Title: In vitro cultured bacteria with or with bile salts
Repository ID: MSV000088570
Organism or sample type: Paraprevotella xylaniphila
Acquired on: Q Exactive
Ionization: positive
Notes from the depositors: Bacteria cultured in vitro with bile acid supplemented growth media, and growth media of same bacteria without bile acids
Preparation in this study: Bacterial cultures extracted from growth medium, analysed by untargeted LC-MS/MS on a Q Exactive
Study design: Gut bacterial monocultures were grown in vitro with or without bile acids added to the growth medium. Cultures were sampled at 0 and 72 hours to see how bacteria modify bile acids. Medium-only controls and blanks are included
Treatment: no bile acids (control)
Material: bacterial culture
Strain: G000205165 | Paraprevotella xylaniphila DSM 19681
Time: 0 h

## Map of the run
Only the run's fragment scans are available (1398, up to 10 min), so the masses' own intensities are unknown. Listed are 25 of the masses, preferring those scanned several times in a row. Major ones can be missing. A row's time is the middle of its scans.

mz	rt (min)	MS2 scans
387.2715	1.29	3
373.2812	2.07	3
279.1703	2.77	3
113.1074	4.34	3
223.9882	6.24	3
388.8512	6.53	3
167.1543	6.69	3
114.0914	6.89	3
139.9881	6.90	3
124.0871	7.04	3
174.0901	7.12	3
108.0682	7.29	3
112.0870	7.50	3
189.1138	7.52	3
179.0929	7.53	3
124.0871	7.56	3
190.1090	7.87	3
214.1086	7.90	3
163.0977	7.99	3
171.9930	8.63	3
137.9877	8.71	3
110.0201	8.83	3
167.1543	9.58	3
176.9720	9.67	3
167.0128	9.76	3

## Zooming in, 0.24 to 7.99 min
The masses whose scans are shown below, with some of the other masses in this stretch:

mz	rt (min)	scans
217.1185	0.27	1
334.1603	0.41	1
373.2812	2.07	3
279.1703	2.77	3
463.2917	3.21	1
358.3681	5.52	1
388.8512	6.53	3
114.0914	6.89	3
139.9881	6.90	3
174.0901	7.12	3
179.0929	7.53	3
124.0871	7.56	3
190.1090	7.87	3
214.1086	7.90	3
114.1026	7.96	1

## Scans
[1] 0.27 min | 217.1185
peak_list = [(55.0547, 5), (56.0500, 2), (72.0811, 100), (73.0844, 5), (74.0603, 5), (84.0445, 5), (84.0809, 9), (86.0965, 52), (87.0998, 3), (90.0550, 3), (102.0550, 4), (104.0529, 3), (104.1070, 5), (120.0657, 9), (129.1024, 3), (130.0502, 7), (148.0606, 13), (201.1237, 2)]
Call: Likely formula C9H16N2O4 ([M+H]+, ion C9H17N2O4+). Confidence 0.98.
Annotated peaks:
  m/z 55.0547 C4H7+ (loss of C5H10N2O4)
  m/z 72.0811 C4H10N+ (loss of C5H7NO4)
  m/z 74.0603 C3H8NO+ (loss of C6H9NO3)
  m/z 84.0445 C4H6NO+ (loss of C5H11NO3)
  m/z 84.0809 C5H10N+ (loss of C4H7NO4)
  m/z 86.0965 C5H12N+ (loss of C4H5NO4)
  m/z 104.1070 C5H14NO+ (loss of C4H3NO3)
  m/z 120.0657 C4H10NO3+ (loss of C5H7NO)
  m/z 130.0502 C5H8NO3+ (loss of C4H9NO)
  m/z 148.0606 C5H10NO4+ (loss of C4H7N)

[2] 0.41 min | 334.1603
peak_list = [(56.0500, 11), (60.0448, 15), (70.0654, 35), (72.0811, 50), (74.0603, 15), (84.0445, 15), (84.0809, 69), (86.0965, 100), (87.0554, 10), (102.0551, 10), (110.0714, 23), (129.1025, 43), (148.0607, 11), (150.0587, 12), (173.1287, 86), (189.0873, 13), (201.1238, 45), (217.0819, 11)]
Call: Likely formula C13H23N3O7 ([M+H]+, ion C13H24N3O7+). Confidence 0.95.
Annotated peaks:
  m/z 56.0500 C3H6N+
  m/z 60.0448 C2H6NO+
  m/z 70.0654 C4H8N+
  m/z 72.0811 C4H10N+
  m/z 74.0603 C3H8NO+
  m/z 84.0445 C4H6NO+
  m/z 84.0809 C5H10N+
  m/z 86.0965 C5H12N+
  m/z 87.0554 C3H7N2O+
  m/z 102.0551 C4H8NO2+
  m/z 110.0714 C5H8N3+
  m/z 129.1025 C6H13N2O+
  m/z 148.0607 C5H10NO4+ (loss of C8H14N2O3)
  m/z 173.1287 C8H17N2O2+ (loss of C5H7NO5)
  m/z 189.0873 C7H13N2O4+ (loss of C6H11NO3)
  m/z 201.1238 C9H17N2O3+ (loss of C4H7NO4)
  m/z 217.0819 C8H13N2O5+ (loss of C5H11NO2)

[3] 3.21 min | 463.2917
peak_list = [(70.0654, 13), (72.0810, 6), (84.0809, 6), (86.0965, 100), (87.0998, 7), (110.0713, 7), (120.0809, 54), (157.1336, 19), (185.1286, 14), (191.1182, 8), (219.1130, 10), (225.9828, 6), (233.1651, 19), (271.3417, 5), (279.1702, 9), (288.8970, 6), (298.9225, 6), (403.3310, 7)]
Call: Likely formula C24H38N4O5 ([M+H]+, ion C24H39N4O5+). Confidence 0.96. Likely class: Polypeptides.
Annotated peaks:
  m/z 70.0654 C4H8N+
  m/z 72.0810 C4H10N+
  m/z 84.0809 C5H10N+
  m/z 86.0965 C5H12N+
  m/z 110.0713 C5H8N3+
  m/z 120.0809 C8H10N+
  m/z 157.1336 C8H17N2O+
  m/z 185.1286 C9H17N2O2+
  m/z 191.1182 C11H15N2O+
  m/z 219.1130 C12H15N2O2+
  m/z 233.1651 C14H21N2O+
  m/z 279.1702 C15H23N2O3+ (loss of C9H16N2O2)

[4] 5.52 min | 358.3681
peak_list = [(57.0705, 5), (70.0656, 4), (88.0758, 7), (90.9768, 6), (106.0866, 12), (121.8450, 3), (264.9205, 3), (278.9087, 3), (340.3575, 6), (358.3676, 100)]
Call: The ion is C22H48NO2+. Confidence 1.00.
Chance of each structure for C22H47NO2 [M+H]+:
  Stearyldiethanolamine, CCCCCCCCCCCCCCCCCCN(CCO)CCO, p=0.20
  something else, p=0.80
Annotated peaks:
  m/z 57.0705 C4H9+
  m/z 70.0656 C4H8N+
  m/z 88.0758 C4H10NO+
  m/z 106.0866 C4H12NO2+
  m/z 340.3575 C22H46NO+ (loss of H2O)
  m/z 358.3676 precursor

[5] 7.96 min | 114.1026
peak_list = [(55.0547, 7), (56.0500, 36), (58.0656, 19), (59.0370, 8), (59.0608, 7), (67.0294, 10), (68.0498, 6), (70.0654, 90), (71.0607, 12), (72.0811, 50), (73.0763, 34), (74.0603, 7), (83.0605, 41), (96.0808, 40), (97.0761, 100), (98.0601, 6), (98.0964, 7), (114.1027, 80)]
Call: The ion is C5H12N3+. Confidence 1.00.
Annotated peaks:
  m/z 55.0547 C4H7+ (loss of CH5N3)
  m/z 56.0500 C3H6N+ (loss of C2H6N2)
  m/z 58.0656 C3H8N+ (loss of C2H4N2)
  m/z 59.0608 C2H7N2+ (loss of C3H5N)
  m/z 68.0498 C4H6N+ (loss of CH6N2)
  m/z 70.0654 C4H8N+ (loss of CH4N2)
  m/z 71.0607 C3H7N2+ (loss of C2H5N)
  m/z 72.0811 C4H10N+ (loss of CH2N2)
  m/z 73.0763 C3H9N2+ (loss of C2H3N)
  m/z 83.0605 C4H7N2+ (loss of CH5N)
  m/z 97.0761 C5H9N2+ (loss of NH3)
  m/z 114.1027 precursor

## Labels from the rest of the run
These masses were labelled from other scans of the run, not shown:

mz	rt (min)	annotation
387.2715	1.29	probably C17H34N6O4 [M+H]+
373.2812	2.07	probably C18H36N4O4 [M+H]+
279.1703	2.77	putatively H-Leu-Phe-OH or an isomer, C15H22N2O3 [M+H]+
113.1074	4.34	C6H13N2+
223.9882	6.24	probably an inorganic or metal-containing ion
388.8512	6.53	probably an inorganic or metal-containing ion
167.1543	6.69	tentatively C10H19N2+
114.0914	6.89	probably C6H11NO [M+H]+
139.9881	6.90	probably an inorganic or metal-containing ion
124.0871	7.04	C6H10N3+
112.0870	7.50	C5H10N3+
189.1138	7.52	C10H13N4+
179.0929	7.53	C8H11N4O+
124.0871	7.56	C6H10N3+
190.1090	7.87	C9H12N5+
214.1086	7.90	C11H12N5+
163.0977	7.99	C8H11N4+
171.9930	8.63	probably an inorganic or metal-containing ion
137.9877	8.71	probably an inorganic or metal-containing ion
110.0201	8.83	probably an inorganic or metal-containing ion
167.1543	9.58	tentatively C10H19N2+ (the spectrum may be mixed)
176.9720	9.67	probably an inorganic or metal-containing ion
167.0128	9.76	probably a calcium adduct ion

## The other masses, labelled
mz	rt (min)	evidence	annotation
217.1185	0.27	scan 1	probably C9H16N2O4 [M+H]+
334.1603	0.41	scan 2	probably C13H23N3O7 [M+H]+
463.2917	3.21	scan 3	probably C24H38N4O5 [M+H]+
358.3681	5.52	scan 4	C22H48NO2+
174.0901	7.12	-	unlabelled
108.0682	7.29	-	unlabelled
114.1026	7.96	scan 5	C5H12N3+